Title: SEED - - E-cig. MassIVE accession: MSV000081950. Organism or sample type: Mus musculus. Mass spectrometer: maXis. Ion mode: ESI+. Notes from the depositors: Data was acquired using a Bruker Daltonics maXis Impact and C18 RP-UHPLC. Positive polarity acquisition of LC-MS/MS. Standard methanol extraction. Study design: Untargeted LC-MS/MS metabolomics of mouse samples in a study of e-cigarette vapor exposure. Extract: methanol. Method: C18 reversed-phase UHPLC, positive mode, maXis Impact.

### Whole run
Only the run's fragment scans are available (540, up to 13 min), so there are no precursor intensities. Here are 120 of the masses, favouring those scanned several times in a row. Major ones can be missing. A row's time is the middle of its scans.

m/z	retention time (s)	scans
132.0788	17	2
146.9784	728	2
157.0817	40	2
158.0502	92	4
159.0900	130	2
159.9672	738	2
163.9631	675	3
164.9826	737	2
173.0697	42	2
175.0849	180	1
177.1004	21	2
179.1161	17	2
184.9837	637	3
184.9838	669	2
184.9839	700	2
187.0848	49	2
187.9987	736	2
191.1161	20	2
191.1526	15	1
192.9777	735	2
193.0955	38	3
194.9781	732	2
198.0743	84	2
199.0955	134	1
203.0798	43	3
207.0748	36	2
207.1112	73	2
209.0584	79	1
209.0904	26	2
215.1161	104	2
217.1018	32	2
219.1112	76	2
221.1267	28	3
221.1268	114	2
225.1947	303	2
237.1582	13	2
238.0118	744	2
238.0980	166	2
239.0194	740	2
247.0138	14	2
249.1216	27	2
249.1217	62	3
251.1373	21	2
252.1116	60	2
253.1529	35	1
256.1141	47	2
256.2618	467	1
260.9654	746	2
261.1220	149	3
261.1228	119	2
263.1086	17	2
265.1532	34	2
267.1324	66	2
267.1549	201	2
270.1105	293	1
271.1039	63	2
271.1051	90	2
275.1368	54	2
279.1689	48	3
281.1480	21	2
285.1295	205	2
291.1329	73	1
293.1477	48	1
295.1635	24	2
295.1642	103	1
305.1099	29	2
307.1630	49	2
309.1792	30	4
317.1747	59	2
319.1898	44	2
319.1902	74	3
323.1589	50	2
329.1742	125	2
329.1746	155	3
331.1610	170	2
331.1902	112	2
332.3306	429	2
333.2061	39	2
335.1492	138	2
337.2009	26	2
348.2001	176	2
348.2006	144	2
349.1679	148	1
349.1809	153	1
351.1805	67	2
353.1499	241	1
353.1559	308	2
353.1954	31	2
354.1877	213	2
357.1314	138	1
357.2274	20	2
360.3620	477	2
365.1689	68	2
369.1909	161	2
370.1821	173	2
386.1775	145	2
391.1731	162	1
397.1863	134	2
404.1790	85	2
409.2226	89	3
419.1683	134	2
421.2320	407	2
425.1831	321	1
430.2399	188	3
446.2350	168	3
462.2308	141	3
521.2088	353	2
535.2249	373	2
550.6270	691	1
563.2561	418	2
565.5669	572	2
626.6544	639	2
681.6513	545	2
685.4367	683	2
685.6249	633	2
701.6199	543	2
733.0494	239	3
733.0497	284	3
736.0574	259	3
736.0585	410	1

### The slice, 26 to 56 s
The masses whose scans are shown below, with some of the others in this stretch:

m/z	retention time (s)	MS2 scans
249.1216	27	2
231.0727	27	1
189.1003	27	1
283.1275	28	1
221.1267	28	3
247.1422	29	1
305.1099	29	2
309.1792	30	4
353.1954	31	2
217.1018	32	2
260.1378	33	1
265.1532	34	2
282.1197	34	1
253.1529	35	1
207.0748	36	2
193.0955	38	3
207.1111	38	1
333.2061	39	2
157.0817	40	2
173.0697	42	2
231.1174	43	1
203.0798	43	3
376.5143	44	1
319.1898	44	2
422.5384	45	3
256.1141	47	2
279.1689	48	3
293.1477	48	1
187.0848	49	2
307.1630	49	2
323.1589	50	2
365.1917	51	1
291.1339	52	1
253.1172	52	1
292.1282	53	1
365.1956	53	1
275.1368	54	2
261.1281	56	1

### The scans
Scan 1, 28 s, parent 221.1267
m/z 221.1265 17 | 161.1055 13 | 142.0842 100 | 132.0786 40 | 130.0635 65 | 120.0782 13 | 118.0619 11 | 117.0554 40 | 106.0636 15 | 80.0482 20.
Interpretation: Likely 2-methoxy-1-(2-pyridin-3-ylpyrrolidin-1-yl)ethanone, COCC(=O)N1CCCC1c1cccnc1 (C12H16N2O2, [M+H]+).
Ranked candidates for C12H16N2O2 [M+H]+:
0.72 2-methoxy-1-(2-pyridin-3-ylpyrrolidin-1-yl)ethanone, COCC(=O)N1CCCC1c1cccnc1
0.28 none of these
Peak assignments:
80.0482 C5H6N+ loss of C7H11NO2
106.0636 C7H8N+ loss of C5H9NO2
117.0554 C8H7N+•
132.0786 C9H10N+ loss of C3H7NO2
142.0842 C7H12NO2+ loss of C5H5N
161.1055 C10H13N2+ loss of C2H4O2
221.1265 precursor

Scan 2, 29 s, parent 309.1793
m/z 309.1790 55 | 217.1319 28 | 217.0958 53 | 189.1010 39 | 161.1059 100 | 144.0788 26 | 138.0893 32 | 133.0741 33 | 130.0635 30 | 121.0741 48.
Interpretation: Small ions: 161.1059 C10H13N2+, 144.0788 C10H10N+, 138.0893 C8H12NO+, 133.0741 C8H9N2+, 121.0741 C7H9N2+.

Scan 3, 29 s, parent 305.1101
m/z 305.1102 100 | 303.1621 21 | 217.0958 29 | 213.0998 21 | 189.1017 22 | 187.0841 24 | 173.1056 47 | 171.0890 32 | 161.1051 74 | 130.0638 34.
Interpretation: Tentative composition C15H17N2O5+.
Peak assignments:
161.1051 C10H13N2+ loss of C5H4O5
171.0890 C11H11N2+ loss of C4H6O5
173.1056 C11H13N2+ loss of C4H4O5
187.0841 C11H11N2O+ loss of C4H6O4
213.0998 C13H13N2O+ loss of C2H4O4
305.1102 precursor

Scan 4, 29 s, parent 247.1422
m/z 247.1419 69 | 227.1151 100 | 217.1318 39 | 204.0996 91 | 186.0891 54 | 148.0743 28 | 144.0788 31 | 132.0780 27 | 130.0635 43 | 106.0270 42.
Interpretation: Precursor loses CH2O to 217.1318. Tentative formulas, best first: C14H19N2O2+, score 0.59. Assuming C14H19N2O2+: fragment formulas: 217.1318 C13H17N2O+, 204.0996 C12H14NO2+, 186.0891 C12H12NO+, 148.0743 C9H10NO+, 144.0788 C10H10N+, 106.0270 C6H4NO+.

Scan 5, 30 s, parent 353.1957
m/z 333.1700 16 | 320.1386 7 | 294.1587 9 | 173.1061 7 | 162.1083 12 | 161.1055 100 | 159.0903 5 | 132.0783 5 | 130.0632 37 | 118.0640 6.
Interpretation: Small ions: 161.1055 C10H13N2+, 159.0903 C10H11N2+, 118.0640 C8H8N+.

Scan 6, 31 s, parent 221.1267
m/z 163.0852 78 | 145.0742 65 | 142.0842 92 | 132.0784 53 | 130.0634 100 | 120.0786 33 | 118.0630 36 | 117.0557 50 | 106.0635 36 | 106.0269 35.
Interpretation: Likely 2-methoxy-1-(2-pyridin-3-ylpyrrolidin-1-yl)ethanone, COCC(=O)N1CCCC1c1cccnc1 (C12H16N2O2, [M+H]+).
Ranked candidates for C12H16N2O2 [M+H]+:
0.70 2-methoxy-1-(2-pyridin-3-ylpyrrolidin-1-yl)ethanone, COCC(=O)N1CCCC1c1cccnc1
0.30 none of these
Peak assignments:
106.0269 C6H4NO+ loss of C6H13NO
106.0635 C7H8N+ loss of C5H9NO2
117.0557 C8H7N+•
118.0630 C8H8N+ loss of C4H9NO2
120.0786 C8H10N+ loss of C4H7NO2
132.0784 C9H10N+ loss of C3H7NO2
142.0842 C7H12NO2+ loss of C5H5N
145.0742 C9H9N2+ loss of C3H8O2
163.0852 C9H11N2O+ loss of C3H6O

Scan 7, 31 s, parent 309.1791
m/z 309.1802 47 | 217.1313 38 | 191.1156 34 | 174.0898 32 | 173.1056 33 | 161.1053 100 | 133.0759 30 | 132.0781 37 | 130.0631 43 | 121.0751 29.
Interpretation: Small ions: 173.1056 C11H13N2+, 161.1053 C10H13N2+, 121.0751 C7H9N2+.

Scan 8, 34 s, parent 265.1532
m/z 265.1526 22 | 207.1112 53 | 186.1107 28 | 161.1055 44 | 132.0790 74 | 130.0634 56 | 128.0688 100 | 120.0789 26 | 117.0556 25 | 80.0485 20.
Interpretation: Small ions: 161.1055 C10H13N2+, 132.0790 C9H10N+, 128.0688 C6H10NO2+, 120.0789 C8H10N+, 80.0485 C5H6N+. Commonly read as 120.0789 (phenylalanine immonium), though other structures fit.

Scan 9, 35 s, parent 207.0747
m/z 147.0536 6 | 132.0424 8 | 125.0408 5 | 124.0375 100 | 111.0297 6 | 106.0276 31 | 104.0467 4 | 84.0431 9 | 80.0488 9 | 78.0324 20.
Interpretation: Likely formula C10H10N2O3 ([M+H]+, ion C10H11N2O3+).
Peak assignments:
78.0324 C5H4N+ loss of C5H7NO3
80.0488 C5H6N+ loss of C5H5NO3
84.0431 C4H6NO+ loss of C6H5NO2
106.0276 C6H4NO+ loss of C4H7NO2
124.0375 C6H6NO2+ loss of C4H5NO
132.0424 C8H6NO+ loss of C2H5NO2
147.0536 C8H7N2O+ loss of C2H4O2

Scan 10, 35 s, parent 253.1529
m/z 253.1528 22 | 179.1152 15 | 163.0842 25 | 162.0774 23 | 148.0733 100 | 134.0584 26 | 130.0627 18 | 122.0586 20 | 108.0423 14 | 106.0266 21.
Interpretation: Small ions: 163.0842 C9H11N2O+, 122.0586 C7H8NO+.

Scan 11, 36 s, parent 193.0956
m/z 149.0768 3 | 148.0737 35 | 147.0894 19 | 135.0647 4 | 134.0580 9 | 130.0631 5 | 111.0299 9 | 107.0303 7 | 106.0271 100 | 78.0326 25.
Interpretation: Likely formula C10H12N2O2 ([M+H]+, ion C10H13N2O2+).
Ranked candidates for C10H12N2O2 [M+H]+:
0.48 3-(4-Formylaminobutyryl)pyridine, O=CNCCCC(=O)c1cccnc1
0.52 none of these
Peak assignments:
78.0326 C5H4N+ loss of C5H9NO2
106.0271 C6H4NO+ loss of C4H9NO
134.0580 C8H8NO+ loss of C2H5NO
147.0894 C9H11N2+ loss of CH2O2
148.0737 C9H10NO+ loss of CH3NO

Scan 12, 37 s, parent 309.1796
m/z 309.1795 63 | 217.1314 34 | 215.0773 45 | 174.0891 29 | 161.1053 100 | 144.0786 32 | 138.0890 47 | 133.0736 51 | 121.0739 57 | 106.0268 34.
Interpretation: Small ions: 161.1053 C10H13N2+, 144.0786 C10H10N+.

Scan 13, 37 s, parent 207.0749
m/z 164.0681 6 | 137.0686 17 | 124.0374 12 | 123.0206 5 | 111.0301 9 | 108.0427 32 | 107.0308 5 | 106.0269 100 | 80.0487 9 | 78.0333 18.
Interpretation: Likely formula C10H10N2O3 ([M+H]+, ion C10H11N2O3+).
Peak assignments:
78.0333 C5H4N+ loss of C5H7NO3
80.0487 C5H6N+ loss of C5H5NO3
106.0269 C6H4NO+ loss of C4H7NO2
108.0427 C6H6NO+ loss of C4H5NO2
124.0374 C6H6NO2+ loss of C4H5NO
137.0686 C7H9N2O+ loss of C3H2O2
164.0681 C9H10NO2+ loss of HNCO

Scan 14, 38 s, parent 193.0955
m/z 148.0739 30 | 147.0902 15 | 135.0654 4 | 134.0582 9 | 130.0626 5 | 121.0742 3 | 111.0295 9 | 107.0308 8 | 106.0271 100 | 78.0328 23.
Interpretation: Likely formula C10H12N2O2 ([M+H]+, ion C10H13N2O2+).
Ranked candidates for C10H12N2O2 [M+H]+:
0.48 3-(4-Formylaminobutyryl)pyridine, O=CNCCCC(=O)c1cccnc1
0.52 none of these
Peak assignments:
78.0328 C5H4N+ loss of C5H9NO2
106.0271 C6H4NO+ loss of C4H9NO
134.0582 C8H8NO+ loss of C2H5NO
147.0902 C9H11N2+ loss of CH2O2
148.0739 C9H10NO+ loss of CH3NO

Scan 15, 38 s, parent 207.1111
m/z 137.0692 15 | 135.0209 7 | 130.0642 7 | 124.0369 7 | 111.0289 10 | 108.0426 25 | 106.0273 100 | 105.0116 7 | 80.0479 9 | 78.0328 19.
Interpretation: Likely formula C11H14N2O2 ([M+H]+, ion C11H15N2O2+).
Peak assignments:
78.0328 C5H4N+ loss of C6H11NO2
80.0479 C5H6N+ loss of C6H9NO2
106.0273 C6H4NO+ loss of C5H11NO
108.0426 C6H6NO+ loss of C5H9NO
124.0369 C6H6NO2+ loss of C5H9N
137.0692 C7H9N2O+ loss of C4H6O

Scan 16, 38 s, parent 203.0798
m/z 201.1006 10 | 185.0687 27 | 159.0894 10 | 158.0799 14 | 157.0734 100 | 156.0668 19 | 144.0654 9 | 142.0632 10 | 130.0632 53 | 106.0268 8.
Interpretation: Likely formula C11H10N2O2 ([M+H]+, ion C11H11N2O2+).
Ranked candidates for C11H10N2O2 [M+H]+:
0.07 Vasicinone, O=c1c2ccccc2nc2n1CCC2O
0.04 2-amino-3-(1H-indol-3-yl)prop-2-enoic acid, NC(=Cc1c[nH]c2ccccc12)C(=O)O
0.89 none of these
Peak assignments:
106.0268 C6H4NO+ loss of C5H7NO
142.0632 C10H8N+ loss of CH3NO2
156.0668 C10H8N2+•
157.0734 C10H9N2+ loss of CH2O2
159.0894 C10H11N2+ loss of CO2
185.0687 C11H9N2O+ loss of H2O

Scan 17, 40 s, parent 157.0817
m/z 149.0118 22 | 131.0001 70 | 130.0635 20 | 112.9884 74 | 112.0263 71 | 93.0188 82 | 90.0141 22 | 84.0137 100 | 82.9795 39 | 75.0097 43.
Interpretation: No confident match or formula.

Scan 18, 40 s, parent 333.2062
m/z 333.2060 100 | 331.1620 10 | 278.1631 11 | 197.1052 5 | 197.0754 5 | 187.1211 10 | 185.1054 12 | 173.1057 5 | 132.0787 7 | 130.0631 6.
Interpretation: Small ions: 173.1057 C11H13N2+.

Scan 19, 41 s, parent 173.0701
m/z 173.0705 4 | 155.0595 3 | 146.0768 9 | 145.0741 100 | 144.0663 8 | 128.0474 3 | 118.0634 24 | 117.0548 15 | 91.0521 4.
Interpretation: Small ions: 145.0741 C9H9N2+, 118.0634 C8H8N+.

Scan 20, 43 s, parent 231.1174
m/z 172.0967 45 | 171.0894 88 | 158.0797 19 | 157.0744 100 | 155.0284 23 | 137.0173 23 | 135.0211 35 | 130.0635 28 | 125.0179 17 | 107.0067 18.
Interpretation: Unknown.

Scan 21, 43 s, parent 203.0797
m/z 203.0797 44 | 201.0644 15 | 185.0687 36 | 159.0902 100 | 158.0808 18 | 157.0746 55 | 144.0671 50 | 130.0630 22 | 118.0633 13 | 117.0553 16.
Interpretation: Likely formula C11H10N2O2 ([M+H]+, ion C11H11N2O2+). This scan alone may not settle the call.
Ranked candidates for C11H10N2O2 [M+H]+:
0.07 Vasicinone, O=c1c2ccccc2nc2n1CCC2O
0.04 2-amino-3-(1H-indol-3-yl)prop-2-enoic acid, NC(=Cc1c[nH]c2ccccc12)C(=O)O
0.89 none of these
Peak assignments:
117.0553 C8H7N+•
118.0633 C8H8N+ loss of C3H3NO2
144.0671 C9H8N2+•
157.0746 C10H9N2+ loss of CH2O2
159.0902 C10H11N2+ loss of CO2
185.0687 C11H9N2O+ loss of H2O
203.0797 precursor

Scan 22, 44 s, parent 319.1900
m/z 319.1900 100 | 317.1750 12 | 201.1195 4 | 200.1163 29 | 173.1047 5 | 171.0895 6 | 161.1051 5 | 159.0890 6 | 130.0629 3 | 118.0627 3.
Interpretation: Small ions: 171.0895 C11H11N2+, 161.1051 C10H13N2+.

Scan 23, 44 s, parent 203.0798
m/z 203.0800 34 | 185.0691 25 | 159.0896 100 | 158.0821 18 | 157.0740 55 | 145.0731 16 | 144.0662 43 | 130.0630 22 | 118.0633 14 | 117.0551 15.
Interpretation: Likely formula C11H10N2O2 ([M+H]+, ion C11H11N2O2+). This scan alone may not settle the call.
Peak assignments:
117.0551 C8H7N+•
118.0633 C8H8N+ loss of C3H3NO2
144.0662 C9H8N2+•
157.0740 C10H9N2+ loss of CH2O2
158.0821 C10H10N2+•
159.0896 C10H11N2+ loss of CO2
185.0691 C11H9N2O+ loss of H2O
203.0800 precursor

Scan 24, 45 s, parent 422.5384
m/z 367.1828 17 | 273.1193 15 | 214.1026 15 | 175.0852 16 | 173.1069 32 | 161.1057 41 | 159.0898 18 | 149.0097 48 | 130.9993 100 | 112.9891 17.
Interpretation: Small ions: 161.1057 C10H13N2+, 159.0898 C10H11N2+. Commonly read as 159.0898 (tryptophan immonium), though other structures fit.

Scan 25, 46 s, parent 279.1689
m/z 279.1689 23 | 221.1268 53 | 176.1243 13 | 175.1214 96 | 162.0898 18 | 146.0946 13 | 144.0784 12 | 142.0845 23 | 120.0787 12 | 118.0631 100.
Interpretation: Small ions: 146.0946 C10H12N+, 142.0845 C7H12NO2+.

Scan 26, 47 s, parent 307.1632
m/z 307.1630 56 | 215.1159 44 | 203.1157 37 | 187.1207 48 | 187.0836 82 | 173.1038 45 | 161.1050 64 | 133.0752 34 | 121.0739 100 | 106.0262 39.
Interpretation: Tentative composition C17H19N6+.
Peak assignments:
106.0262 C4H2N4+•
121.0739 C7H9N2+ loss of C10H10N4
133.0752 C8H9N2+ loss of C9H10N4
161.1050 C10H13N2+ loss of C7H6N4
187.0836 C9H9N5+•
187.1207 C12H15N2+ loss of C5H4N4
307.1630 precursor

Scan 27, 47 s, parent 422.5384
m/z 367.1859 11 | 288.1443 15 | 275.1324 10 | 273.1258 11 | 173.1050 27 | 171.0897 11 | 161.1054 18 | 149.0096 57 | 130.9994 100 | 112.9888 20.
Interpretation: Small ions: 173.1050 C11H13N2+, 171.0897 C11H11N2+, 161.1054 C10H13N2+.

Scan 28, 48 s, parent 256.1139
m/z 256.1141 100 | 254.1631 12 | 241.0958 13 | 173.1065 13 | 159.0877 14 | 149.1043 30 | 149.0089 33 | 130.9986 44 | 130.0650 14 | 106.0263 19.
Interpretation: No confident match or formula.

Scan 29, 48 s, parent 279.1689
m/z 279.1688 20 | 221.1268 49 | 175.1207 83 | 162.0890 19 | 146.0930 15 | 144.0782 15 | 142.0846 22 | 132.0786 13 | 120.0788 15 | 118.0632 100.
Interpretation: Small ions: 162.0890 C10H12NO+, 142.0846 C7H12NO2+.

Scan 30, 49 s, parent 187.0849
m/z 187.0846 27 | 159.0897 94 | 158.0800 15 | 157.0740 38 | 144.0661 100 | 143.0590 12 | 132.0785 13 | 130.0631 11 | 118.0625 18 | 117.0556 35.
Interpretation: Likely formula C11H10N2O ([M+H]+, ion C11H11N2O+).
Ranked candidates for C11H10N2O [M+H]+:
0.27 1-methyl-5-pyridin-3-ylpyrrole-2-carbaldehyde, Cn1c(C=O)ccc1-c1cccnc1
0.73 none of these
Peak assignments:
117.0556 C8H7N+•
132.0785 C9H10N+ loss of C2HNO
143.0590 C9H7N2+ loss of C2H4O
144.0661 C9H8N2+•
157.0740 C10H9N2+ loss of CH2O
159.0897 C10H11N2+ loss of CO
187.0846 precursor

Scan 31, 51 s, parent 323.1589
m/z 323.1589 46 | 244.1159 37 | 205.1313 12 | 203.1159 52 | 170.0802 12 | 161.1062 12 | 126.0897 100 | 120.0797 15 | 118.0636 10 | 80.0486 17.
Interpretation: Small ions: 126.0897 C7H12NO+, 120.0797 C8H10N+, 118.0636 C8H8N+, 80.0486 C5H6N+. Commonly read as 120.0797 (phenylalanine immonium), though other structures fit.

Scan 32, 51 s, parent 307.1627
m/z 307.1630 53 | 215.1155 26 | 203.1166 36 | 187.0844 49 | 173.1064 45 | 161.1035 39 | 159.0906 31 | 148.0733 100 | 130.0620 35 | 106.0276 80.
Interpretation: No confident match or formula.

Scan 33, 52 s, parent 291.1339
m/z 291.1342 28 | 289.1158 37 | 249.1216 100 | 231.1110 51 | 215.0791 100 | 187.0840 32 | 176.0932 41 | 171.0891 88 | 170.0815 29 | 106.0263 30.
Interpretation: No annotation.

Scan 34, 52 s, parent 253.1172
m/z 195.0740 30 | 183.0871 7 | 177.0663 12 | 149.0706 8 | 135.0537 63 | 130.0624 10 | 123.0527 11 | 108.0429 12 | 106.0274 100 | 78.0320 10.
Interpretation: Small ions: 108.0429 C6H6NO+.

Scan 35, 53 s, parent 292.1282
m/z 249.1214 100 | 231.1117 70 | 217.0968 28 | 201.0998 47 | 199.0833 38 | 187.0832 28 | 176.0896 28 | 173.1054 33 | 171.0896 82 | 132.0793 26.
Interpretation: Precursor loses C2H5NO2 to 217.0968. Small ions: 173.1054 C11H13N2+, 171.0896 C11H11N2+, 132.0793 C9H10N+.

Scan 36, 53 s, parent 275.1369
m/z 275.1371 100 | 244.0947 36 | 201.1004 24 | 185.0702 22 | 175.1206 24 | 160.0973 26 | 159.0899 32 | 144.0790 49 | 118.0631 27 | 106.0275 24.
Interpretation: Precursor loses CH5N to 244.0947. Small ions: 159.0899 C10H11N2+, 144.0790 C10H10N+. Commonly read as 159.0899 (tryptophan immonium), though other structures fit. Tentative formulas, best first: C15H19N2O3+, score 0.18.

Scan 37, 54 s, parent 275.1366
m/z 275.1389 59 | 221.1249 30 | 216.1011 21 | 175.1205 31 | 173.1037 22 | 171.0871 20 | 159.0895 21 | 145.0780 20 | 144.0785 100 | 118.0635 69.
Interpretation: Small ions: 159.0895 C10H11N2+, 118.0635 C8H8N+. Commonly read as 159.0895 (tryptophan immonium), though other structures fit.

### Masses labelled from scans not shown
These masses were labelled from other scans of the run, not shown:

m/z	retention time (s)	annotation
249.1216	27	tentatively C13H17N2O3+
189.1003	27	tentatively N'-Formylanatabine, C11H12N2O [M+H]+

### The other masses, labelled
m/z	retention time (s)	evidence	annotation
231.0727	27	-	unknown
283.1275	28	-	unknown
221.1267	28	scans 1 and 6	likely 2-methoxy-1-(2-pyridin-3-ylpyrrolidin-1-yl)ethanone, C12H16N2O2 [M+H]+
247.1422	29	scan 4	unknown
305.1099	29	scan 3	tentatively C15H17N2O5+
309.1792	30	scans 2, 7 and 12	unknown
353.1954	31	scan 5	unknown
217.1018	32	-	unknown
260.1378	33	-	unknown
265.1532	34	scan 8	unknown
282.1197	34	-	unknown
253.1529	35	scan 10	unknown
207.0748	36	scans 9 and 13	probably C10H10N2O3 [M+H]+
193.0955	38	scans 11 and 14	probably C10H12N2O2 [M+H]+
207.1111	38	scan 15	probably C11H14N2O2 [M+H]+
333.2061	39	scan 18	unknown
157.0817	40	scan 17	unknown
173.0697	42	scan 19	unknown
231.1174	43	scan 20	unknown
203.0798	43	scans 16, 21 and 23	probably C11H10N2O2 [M+H]+
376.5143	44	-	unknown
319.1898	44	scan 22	unknown
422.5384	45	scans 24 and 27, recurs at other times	unknown (perhaps background, or a peak's tail)
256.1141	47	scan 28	unknown
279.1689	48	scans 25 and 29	unknown
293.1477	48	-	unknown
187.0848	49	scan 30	probably C11H10N2O [M+H]+
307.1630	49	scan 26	tentatively C17H19N6+
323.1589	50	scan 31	unknown
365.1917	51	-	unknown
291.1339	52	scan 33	unknown
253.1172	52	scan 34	unknown
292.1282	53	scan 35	unknown
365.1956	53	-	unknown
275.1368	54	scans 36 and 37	unknown
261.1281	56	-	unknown